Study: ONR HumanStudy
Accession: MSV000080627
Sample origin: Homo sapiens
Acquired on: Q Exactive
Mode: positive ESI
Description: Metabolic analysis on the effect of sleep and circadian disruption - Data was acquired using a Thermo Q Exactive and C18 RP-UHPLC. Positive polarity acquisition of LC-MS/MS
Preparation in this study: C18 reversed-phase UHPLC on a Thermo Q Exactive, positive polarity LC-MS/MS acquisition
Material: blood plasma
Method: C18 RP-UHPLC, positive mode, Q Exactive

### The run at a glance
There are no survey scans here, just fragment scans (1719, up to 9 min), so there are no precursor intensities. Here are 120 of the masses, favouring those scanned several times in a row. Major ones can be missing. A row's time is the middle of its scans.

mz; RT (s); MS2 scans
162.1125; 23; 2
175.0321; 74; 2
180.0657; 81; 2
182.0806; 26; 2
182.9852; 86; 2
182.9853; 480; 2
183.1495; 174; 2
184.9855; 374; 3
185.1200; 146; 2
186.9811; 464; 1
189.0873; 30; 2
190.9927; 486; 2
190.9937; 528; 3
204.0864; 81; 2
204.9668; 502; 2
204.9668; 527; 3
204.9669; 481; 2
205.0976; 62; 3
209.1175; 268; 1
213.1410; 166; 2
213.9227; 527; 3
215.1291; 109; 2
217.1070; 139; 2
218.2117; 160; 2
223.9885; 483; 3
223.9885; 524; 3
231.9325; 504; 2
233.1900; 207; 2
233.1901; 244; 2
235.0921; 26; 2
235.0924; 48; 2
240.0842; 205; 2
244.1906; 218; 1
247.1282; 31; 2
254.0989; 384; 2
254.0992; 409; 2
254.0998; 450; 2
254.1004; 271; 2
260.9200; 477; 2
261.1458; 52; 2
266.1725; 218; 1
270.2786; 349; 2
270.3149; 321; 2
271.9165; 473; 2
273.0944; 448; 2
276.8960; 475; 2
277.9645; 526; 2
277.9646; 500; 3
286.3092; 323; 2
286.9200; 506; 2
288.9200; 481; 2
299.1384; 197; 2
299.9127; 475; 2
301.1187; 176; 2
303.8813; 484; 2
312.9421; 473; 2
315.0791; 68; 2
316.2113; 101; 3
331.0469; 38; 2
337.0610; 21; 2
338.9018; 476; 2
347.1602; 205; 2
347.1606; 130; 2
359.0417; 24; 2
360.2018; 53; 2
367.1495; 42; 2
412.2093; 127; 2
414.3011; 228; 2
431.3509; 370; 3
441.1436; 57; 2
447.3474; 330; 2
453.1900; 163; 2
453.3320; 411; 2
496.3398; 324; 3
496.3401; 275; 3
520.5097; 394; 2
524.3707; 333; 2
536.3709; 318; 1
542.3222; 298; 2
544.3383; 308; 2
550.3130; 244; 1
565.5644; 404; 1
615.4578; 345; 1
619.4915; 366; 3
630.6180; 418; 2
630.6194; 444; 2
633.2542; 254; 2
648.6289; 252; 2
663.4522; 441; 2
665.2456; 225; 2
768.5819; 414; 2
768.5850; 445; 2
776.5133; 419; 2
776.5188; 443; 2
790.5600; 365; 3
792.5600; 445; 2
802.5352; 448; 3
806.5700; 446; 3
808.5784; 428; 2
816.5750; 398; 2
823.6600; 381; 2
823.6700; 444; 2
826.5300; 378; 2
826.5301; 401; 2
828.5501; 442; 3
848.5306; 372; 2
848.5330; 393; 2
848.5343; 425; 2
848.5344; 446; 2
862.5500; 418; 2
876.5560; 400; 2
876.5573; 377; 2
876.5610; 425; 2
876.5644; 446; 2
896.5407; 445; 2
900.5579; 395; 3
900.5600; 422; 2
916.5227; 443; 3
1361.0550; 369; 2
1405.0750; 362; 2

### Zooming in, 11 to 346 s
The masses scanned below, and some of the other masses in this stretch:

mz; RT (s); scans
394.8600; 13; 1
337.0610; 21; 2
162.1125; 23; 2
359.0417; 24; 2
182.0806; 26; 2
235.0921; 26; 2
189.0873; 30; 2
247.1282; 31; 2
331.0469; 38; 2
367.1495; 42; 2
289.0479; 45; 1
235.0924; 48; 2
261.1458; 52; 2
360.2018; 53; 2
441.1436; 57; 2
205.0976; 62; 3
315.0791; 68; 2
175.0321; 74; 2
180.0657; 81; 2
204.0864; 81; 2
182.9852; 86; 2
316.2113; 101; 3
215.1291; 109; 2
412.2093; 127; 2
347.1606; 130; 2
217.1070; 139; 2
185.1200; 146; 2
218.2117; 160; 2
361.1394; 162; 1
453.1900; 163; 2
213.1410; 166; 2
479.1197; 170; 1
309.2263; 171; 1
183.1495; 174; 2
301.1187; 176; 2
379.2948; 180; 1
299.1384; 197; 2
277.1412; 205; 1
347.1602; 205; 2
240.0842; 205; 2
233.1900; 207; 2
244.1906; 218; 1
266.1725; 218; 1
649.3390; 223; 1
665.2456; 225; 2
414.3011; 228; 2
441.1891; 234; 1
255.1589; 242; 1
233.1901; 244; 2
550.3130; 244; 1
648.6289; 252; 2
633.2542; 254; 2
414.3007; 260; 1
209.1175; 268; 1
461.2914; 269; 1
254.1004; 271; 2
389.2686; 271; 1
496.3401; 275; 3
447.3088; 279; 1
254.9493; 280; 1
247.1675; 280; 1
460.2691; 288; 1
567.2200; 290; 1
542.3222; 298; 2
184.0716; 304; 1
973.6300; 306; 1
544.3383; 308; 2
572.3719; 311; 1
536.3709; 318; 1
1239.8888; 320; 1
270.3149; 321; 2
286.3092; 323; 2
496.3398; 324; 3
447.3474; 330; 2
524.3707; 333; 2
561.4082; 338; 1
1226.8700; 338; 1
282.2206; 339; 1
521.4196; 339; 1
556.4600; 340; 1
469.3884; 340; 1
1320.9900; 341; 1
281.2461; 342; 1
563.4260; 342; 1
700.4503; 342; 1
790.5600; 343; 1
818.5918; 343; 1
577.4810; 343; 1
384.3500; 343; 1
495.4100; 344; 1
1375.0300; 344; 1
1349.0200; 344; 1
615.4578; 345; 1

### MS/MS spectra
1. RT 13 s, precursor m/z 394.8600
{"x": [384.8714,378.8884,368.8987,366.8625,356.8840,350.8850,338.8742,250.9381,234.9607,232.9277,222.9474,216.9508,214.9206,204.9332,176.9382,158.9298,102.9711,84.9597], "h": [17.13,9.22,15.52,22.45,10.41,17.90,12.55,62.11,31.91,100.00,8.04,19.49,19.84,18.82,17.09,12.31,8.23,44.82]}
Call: Reads as inorganic or metal-containing ion.

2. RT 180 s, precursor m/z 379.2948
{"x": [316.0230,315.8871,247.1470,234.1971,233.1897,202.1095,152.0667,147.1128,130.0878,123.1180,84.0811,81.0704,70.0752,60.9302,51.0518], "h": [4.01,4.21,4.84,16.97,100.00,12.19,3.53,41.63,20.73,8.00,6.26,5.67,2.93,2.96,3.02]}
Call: Small ions: 84.0811 C5H10N+, 81.0704 C6H9+. Formula candidates: C22H39N2O3+, score 0.48.

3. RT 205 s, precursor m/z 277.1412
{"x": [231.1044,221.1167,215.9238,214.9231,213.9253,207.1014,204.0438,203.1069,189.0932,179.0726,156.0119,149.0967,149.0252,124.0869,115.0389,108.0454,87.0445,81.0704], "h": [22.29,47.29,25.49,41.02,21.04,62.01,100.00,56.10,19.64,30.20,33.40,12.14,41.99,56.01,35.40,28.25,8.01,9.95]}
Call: Best ion formula, uncertain: C14H22NaO4+. This spectrum alone may not be enough to confirm it. Much of the strong signal is not assigned to this ion.

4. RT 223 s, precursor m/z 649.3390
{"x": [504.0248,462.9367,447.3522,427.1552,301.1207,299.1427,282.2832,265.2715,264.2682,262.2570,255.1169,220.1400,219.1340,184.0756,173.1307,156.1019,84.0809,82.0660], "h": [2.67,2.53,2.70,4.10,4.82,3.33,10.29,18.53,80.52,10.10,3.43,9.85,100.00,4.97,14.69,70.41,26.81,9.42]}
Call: Small ions: 84.0809 C5H10N+, 82.0660 C5H8N+. Possible markers: 84.0809 (lysine or pipecolate immonium).

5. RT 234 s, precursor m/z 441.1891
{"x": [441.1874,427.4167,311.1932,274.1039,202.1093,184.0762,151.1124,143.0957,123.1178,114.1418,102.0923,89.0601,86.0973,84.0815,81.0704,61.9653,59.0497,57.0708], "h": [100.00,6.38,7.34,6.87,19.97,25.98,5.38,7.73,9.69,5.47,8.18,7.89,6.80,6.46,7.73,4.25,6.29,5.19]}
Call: Small ions: 151.1124 C10H15O+, 123.1178 C9H15+, 102.0923 C5H12NO+, 89.0601 C4H9O2+, 86.0973 C5H12N+, 84.0815 C5H10N+, 81.0704 C6H9+, 59.0497 C3H7O+, 57.0708 C4H9+. Possible markers: 89.0601 (polyethylene glycol unit), 84.0815 (lysine or pipecolate immonium).

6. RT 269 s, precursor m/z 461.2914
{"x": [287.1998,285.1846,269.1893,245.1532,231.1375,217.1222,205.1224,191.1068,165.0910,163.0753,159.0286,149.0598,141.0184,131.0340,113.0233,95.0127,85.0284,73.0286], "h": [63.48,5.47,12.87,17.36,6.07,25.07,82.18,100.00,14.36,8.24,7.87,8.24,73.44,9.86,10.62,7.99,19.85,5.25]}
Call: Likely formula C27H40O6 ([M+H]+, ion C27H41O6+). A better scan would help confirm this.
Peak assignments:
287.1998: C19H27O2+ (loss of C8H14O4)
285.1846: C19H25O2+ (loss of C8H16O4)
269.1893: C19H25O+ (loss of C8H16O5)
245.1532: C16H21O2+
231.1375: C15H19O2+
217.1222: C14H17O2+
205.1224: C13H17O2+
191.1068: C12H15O2+
165.0910: C10H13O2+
163.0753: C10H11O2+
159.0286: C6H7O5+
149.0598: C9H9O2+
141.0184: C6H5O4+
131.0340: C5H7O4+
113.0233: C5H5O3+
95.0127: C5H3O2+
85.0284: C4H5O2+
73.0286: C3H5O2+

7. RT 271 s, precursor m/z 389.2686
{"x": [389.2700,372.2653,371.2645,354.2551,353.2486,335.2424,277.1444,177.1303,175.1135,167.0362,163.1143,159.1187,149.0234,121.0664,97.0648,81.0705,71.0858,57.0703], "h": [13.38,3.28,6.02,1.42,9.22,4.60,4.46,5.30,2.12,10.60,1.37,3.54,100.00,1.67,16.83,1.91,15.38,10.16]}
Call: Likely formula C24H36O4 ([M+H]+, ion C24H37O4+).
Peak assignments:
389.2700: C24H37O4+ precursor
353.2486: C24H33O2+ (loss of 2 H2O)
277.1444: C16H21O4+ (loss of C8H16)
149.0234: C8H5O3+
97.0648: C6H9O+
71.0858: C5H11+
57.0703: C4H9+

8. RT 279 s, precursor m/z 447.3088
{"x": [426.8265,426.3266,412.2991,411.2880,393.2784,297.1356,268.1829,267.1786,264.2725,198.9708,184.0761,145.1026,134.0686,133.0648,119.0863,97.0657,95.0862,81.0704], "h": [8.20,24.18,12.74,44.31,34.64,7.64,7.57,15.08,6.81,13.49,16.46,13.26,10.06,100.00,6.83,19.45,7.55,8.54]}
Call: Likely formula C27H42O5 ([M+H]+, ion C27H43O5+). A better scan would help confirm this.
Peak assignments:
412.2991: C27H40O3+•
411.2880: C27H39O3+ (loss of 2 H2O)
393.2784: C27H37O2+ (loss of 3 H2O)
133.0648: C9H9O+
119.0863: C9H11+
97.0657: C6H9O+
95.0862: C7H11+
81.0704: C6H9+
Possible structures for C27H42O5 [M+H]+ (probability):
O=C(O)CCCCCCCCCCCCCCCCC(=O)OCC=Cc1ccc(O)cc1 (in silico) (0.11)
none of these (0.89)

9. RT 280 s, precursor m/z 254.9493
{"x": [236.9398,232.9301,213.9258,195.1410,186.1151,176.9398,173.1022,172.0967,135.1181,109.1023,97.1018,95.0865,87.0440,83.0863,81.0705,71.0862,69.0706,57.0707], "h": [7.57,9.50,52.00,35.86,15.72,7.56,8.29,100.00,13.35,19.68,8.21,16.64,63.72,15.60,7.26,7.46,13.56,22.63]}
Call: Reads as inorganic or metal-containing ion. A better scan would help confirm this.

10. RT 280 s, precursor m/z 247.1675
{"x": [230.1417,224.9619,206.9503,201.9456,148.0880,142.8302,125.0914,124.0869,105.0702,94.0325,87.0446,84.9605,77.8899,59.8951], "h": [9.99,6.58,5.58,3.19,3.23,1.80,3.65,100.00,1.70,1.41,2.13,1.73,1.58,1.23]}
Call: Best ion formula, uncertain: C12H19N6+. A better scan would help confirm this.
Peak assignments:
124.0869: C6H10N3+ (loss of C6H9N3)

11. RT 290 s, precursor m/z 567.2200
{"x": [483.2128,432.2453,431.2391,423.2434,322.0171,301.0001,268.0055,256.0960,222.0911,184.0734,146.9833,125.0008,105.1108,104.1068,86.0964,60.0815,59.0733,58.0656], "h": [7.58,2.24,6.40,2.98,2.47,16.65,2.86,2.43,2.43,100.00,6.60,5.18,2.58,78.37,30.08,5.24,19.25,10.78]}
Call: Small ions: 104.1068 C5H14NO+, 86.0964 C5H12N+, 60.0815 C3H10N+, 58.0656 C3H8N+. Possible markers: 104.1068 (choline).

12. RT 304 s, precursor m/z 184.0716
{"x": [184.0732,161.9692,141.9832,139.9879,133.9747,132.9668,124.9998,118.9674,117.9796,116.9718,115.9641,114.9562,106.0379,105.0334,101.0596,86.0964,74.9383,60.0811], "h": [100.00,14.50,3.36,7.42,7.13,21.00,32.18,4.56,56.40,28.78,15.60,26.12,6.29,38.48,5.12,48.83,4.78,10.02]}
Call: The ion is C5H15NO4P+.

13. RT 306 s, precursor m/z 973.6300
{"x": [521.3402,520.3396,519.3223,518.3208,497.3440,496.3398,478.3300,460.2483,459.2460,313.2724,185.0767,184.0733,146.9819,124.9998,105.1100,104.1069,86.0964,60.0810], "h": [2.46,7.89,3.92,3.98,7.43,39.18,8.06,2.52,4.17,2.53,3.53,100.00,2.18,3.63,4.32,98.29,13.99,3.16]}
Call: Small ions: 104.1069 C5H14NO+, 86.0964 C5H12N+. Possible markers: 104.1069 (choline).

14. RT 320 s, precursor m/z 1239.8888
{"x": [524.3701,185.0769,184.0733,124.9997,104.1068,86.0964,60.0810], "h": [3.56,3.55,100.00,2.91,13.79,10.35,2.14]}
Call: Small ions: 104.1068 C5H14NO+, 86.0964 C5H12N+.

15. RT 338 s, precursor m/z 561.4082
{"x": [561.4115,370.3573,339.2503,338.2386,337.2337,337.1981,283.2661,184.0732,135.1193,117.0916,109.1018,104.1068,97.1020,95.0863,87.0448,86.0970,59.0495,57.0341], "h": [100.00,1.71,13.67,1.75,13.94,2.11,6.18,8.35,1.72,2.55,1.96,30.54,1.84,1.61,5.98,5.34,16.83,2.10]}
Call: Small ions: 117.0916 C6H13O2+, 109.1018 C8H13+, 104.1068 C5H14NO+, 97.1020 C7H13+, 95.0863 C7H11+, 87.0448 C4H7O2+, 86.0970 C5H12N+, 59.0495 C3H7O+, 57.0341 C3H5O+. Possible markers: 104.1068 (choline).

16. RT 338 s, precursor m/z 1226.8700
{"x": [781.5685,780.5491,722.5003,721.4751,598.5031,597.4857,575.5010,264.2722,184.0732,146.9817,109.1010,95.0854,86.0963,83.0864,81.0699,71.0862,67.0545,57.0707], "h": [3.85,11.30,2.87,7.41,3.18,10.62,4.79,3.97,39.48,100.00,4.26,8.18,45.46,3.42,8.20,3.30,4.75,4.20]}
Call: Small ions: 95.0854 C7H11+, 86.0963 C5H12N+, 81.0699 C6H9+.

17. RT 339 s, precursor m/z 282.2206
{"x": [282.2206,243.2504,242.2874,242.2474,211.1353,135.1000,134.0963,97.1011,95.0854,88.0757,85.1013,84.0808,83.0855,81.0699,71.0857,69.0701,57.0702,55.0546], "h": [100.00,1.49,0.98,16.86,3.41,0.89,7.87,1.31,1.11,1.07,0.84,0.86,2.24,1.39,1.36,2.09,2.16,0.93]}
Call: Small ions: 134.0963 C9H12N+, 97.1011 C7H13+, 95.0854 C7H11+, 84.0808 C5H10N+, 83.0855 C6H11+, 81.0699 C6H9+, 71.0857 C5H11+, 69.0701 C5H9+, 57.0702 C4H9+, 55.0546 C4H7+.

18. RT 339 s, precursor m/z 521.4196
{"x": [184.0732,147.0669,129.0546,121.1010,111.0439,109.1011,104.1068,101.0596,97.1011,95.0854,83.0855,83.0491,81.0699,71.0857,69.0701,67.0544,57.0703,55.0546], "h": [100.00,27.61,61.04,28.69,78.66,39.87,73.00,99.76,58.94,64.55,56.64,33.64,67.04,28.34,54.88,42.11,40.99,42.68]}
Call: Small ions: 121.1010 C9H13+, 109.1011 C8H13+, 104.1068 C5H14NO+, 97.1011 C7H13+, 95.0854 C7H11+, 83.0855 C6H11+, 81.0699 C6H9+, 71.0857 C5H11+, 69.0701 C5H9+, 67.0544 C5H7+, 57.0703 C4H9+, 55.0546 C4H7+. Possible markers: 104.1068 (choline).

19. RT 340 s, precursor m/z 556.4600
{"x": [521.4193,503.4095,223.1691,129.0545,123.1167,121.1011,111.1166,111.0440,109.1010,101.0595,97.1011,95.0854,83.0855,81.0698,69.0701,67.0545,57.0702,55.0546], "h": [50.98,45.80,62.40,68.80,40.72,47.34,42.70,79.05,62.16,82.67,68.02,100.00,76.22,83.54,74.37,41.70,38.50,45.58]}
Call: Best ion formula, uncertain: C32H62NO6+.
Peak assignments:
521.4193: C32H57O5+ (loss of H2O + NH3)
503.4095: C32H55O4+ (loss of 2 H2O + NH3)
223.1691: C14H23O2+
129.0545: C6H9O3+
123.1167: C9H15+
121.1011: C9H13+
111.1166: C8H15+
111.0440: C6H7O2+
109.1010: C8H13+
101.0595: C5H9O2+
97.1011: C7H13+
95.0854: C7H11+
83.0855: C6H11+
81.0698: C6H9+
69.0701: C5H9+
67.0545: C5H7+
57.0702: C4H9+
55.0546: C4H7+

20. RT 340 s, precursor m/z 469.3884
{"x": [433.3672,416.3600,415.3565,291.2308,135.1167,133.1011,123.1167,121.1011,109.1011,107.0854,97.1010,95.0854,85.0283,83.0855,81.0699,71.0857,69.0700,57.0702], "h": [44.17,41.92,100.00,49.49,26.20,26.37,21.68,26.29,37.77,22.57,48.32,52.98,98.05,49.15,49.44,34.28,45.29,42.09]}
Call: Neutral losses: 2 H2O to 433.3672, 3 H2O to 415.3565. Formula candidates: C28H53O5+, score 0.63. The first would be C28H52O5 as [M+H]+. If C28H53O5+: assigned product ions: 433.3672 C28H49O3+, 415.3565 C28H47O2+, 135.1167 C10H15+, 133.1011 C10H13+, 123.1167 C9H15+, 121.1011 C9H13+, 109.1011 C8H13+, 107.0854 C8H11+, 97.1010 C7H13+, 95.0854 C7H11+, 85.0283 C4H5O2+, 83.0855 C6H11+, 81.0699 C6H9+, 71.0857 C5H11+, 69.0700 C5H9+, 57.0702 C4H9+.

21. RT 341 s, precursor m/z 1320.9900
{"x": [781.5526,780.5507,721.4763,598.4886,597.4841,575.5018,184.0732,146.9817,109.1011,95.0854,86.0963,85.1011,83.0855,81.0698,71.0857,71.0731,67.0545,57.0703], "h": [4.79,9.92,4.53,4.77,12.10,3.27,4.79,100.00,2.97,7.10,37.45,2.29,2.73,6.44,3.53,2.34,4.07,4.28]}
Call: Small ions: 95.0854 C7H11+, 86.0963 C5H12N+, 81.0698 C6H9+.

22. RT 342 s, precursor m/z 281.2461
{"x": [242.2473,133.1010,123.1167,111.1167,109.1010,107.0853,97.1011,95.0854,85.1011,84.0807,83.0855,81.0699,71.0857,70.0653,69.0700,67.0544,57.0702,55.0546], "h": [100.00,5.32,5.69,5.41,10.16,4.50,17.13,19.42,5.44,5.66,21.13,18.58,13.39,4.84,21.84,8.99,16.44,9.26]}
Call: The ion is C18H33O2+. Class: Fatty Acyls.
Peak assignments:
133.1010: C10H13+
123.1167: C9H15+ (loss of C9H18O2)
111.1167: C8H15+ (loss of C10H18O2)
109.1010: C8H13+ (loss of C10H20O2)
107.0853: C8H11+ (loss of C10H22O2)
97.1011: C7H13+ (loss of C11H20O2)
95.0854: C7H11+ (loss of C11H22O2)
85.1011: C6H13+ (loss of C12H20O2)
83.0855: C6H11+ (loss of C12H22O2)
81.0699: C6H9+
71.0857: C5H11+
69.0700: C5H9+
67.0544: C5H7+
57.0702: C4H9+
55.0546: C4H7+

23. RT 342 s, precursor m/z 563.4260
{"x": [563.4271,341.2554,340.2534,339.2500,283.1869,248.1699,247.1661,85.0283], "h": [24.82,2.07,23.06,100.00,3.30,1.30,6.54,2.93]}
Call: Best ion formula, uncertain: C32H60NaO6+.
Peak assignments:
563.4271: C32H60NaO6+ precursor
339.2500: C18H36NaO4+
247.1661: C14H24NaO2+

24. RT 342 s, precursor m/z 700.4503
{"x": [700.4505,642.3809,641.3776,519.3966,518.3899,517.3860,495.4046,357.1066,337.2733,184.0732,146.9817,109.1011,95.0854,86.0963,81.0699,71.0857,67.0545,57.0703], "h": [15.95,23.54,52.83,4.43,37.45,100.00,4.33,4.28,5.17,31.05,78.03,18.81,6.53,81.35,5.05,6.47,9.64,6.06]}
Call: Likely the lipid PC 27:1;O (C35H68NO9P, [M+Na]+).
Peak assignments:
700.4505: C35H68NNaO9P+ precursor
641.3776: C32H59NaO9P+ (loss of C3H9N)
357.1066: C14H23NaO7P+
146.9817: C2H5NaO4P+
109.1011: C8H13+
95.0854: C7H11+
86.0963: C5H12N+
81.0699: C6H9+
71.0857: C5H11+
67.0545: C5H7+
57.0703: C4H9+

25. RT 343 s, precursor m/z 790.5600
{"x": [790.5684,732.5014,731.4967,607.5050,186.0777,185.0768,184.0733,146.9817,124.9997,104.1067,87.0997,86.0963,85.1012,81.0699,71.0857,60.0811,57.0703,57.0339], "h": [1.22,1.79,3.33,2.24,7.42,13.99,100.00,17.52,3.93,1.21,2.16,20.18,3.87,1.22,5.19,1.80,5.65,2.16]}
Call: Likely formula C42H80NO10P ([M+H]+, ion C42H81NO10P+). Class: Glycerophospholipids. A better scan would help confirm this.
Peak assignments:
790.5684: C42H81NO10P+ precursor
184.0733: C5H15NO4P+
86.0963: C5H12N+
71.0857: C5H11+
57.0703: C4H9+

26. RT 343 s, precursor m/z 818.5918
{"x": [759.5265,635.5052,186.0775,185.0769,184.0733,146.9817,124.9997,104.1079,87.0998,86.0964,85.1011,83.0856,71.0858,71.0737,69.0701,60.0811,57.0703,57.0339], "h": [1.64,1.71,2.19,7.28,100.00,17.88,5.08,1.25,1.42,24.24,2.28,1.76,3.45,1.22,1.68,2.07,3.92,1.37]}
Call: A weak lead: PC 36:2;O2, C44H84NO10P, [M+H]+.
Peak assignments:
184.0733: C5H15NO4P+
124.9997: C2H6O4P+
86.0964: C5H12N+

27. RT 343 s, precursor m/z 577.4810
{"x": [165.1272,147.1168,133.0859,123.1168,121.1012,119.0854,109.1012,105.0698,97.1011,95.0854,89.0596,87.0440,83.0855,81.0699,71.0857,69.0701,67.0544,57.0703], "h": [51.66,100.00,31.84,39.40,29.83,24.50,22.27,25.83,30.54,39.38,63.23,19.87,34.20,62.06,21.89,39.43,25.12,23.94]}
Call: A weak lead: FA 36:3;O4, C36H66O6, [M+H-H2O]+. A better scan would help confirm this.
Peak assignments:
165.1272: C11H17O+
147.1168: C11H15+
123.1168: C9H15+
121.1012: C9H13+
119.0854: C9H11+
109.1012: C8H13+
105.0698: C8H9+
97.1011: C7H13+
95.0854: C7H11+
87.0440: C4H7O2+
83.0855: C6H11+
81.0699: C6H9+
71.0857: C5H11+
69.0701: C5H9+
67.0544: C5H7+
57.0703: C4H9+

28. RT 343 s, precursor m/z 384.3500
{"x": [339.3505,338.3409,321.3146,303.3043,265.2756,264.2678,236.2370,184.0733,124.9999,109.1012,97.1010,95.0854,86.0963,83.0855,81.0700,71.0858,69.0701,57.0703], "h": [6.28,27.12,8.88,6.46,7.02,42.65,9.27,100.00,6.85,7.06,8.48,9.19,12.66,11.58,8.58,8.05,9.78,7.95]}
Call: Small ions: 109.1012 C8H13+, 97.1010 C7H13+, 95.0854 C7H11+, 86.0963 C5H12N+, 83.0855 C6H11+, 81.0700 C6H9+, 71.0858 C5H11+, 69.0701 C5H9+, 57.0703 C4H9+.

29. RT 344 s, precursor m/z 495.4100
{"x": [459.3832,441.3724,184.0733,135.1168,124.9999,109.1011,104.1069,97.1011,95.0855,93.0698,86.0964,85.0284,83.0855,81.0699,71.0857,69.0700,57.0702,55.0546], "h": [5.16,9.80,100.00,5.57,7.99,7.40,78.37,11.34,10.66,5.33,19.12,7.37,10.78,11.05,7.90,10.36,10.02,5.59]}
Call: Small ions: 135.1168 C10H15+, 109.1011 C8H13+, 104.1069 C5H14NO+, 97.1011 C7H13+, 95.0855 C7H11+, 93.0698 C7H9+, 86.0964 C5H12N+, 85.0284 C4H5O2+, 83.0855 C6H11+, 81.0699 C6H9+, 71.0857 C5H11+, 69.0700 C5H9+, 57.0702 C4H9+, 55.0546 C4H7+. Possible markers: 104.1069 (choline).

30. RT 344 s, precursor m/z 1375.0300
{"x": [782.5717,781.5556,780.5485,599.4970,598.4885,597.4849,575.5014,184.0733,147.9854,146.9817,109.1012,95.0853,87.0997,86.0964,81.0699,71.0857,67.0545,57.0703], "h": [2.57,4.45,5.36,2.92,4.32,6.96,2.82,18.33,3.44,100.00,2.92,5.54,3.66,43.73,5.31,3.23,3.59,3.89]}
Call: Small ions: 95.0853 C7H11+, 86.0964 C5H12N+, 81.0699 C6H9+.

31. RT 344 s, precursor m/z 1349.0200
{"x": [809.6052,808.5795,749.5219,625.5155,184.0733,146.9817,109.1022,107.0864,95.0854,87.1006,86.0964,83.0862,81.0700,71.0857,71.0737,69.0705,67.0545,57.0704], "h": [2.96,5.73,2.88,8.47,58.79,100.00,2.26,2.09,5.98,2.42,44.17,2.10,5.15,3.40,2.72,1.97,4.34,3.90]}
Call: Small ions: 95.0854 C7H11+, 86.0964 C5H12N+, 81.0700 C6H9+.

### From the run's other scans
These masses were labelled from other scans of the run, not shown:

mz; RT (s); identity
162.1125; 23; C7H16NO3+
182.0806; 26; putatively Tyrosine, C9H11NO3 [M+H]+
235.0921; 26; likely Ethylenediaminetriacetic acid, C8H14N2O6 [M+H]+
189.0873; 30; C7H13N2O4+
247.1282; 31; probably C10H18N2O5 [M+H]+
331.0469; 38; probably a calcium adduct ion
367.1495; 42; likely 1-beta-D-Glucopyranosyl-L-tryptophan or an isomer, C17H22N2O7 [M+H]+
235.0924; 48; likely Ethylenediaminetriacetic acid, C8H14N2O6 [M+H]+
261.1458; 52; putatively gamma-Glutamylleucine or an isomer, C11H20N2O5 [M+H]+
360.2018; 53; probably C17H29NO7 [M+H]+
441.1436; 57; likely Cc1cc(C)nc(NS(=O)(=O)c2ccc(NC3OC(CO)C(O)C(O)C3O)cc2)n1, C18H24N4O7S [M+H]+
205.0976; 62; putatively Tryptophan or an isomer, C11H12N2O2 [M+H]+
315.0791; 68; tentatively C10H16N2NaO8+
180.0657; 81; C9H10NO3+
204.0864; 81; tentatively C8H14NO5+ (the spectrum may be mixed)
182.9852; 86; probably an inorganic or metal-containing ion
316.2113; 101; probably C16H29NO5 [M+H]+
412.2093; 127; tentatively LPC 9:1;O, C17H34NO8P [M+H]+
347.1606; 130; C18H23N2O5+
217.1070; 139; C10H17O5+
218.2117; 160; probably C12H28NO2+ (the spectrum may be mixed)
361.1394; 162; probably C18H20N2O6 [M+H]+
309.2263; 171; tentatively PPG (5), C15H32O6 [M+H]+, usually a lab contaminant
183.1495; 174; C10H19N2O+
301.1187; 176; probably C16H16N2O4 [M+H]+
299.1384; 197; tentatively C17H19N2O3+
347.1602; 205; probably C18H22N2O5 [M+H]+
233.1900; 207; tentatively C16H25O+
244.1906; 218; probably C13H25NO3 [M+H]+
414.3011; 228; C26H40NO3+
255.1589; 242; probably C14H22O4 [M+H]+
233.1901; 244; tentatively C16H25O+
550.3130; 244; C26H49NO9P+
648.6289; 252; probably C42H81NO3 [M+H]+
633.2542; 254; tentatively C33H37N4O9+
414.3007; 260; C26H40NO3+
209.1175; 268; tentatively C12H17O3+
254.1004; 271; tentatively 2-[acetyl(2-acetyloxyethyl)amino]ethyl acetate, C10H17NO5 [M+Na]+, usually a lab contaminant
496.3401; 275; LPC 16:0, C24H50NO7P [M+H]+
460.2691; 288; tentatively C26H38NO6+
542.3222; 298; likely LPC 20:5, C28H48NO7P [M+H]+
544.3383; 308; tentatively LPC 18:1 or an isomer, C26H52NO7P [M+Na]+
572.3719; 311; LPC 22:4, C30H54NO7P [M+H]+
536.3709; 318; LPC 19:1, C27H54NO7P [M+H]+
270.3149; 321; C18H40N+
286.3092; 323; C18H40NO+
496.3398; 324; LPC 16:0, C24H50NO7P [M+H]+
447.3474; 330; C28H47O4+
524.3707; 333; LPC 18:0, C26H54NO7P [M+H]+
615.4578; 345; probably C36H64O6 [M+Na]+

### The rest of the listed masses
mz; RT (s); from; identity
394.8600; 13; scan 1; probably an inorganic or metal-containing ion
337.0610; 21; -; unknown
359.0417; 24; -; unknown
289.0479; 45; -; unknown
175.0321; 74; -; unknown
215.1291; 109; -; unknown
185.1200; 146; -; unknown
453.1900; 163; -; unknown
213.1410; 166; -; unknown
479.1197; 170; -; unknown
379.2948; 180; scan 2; unknown
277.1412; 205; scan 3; tentatively C14H22NaO4+ (the spectrum may be mixed)
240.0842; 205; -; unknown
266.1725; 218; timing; probably [M+Na]+ of the molecule that gives 244.1906 (C13H25NO3)
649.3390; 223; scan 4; unknown
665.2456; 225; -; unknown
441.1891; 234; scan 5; unknown
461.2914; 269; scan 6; probably C27H40O6 [M+H]+
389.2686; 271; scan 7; probably C24H36O4 [M+H]+
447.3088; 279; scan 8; probably C27H42O5 [M+H]+
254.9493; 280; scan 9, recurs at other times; probably an inorganic or metal-containing ion (perhaps background, or a peak's tail)
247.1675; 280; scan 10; tentatively C12H19N6+
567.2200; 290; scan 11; unknown
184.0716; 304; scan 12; probably C5H15NO4P+
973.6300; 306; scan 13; unknown
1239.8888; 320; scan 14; unknown
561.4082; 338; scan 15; unknown
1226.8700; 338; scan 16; unknown
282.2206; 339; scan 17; unknown
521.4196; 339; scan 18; unknown
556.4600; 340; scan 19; tentatively C32H62NO6+
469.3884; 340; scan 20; unknown
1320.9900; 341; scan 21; unknown
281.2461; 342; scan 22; C18H33O2+
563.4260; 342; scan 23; tentatively C32H60NaO6+
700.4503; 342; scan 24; likely PC 27:1;O, C35H68NO9P [M+Na]+
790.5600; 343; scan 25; probably C42H80NO10P [M+H]+
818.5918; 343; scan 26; tentatively PC 36:2;O2, C44H84NO10P [M+H]+
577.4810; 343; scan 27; tentatively FA 36:3;O4, C36H66O6 [M+H-H2O]+
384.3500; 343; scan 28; unknown
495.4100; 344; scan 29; unknown
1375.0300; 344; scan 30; unknown
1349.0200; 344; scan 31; unknown

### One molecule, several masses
- At 218 s, 2 masses probably come from one molecule, C13H25NO3: 244.1906 [M+H]+ and 266.1725 [M+Na]+.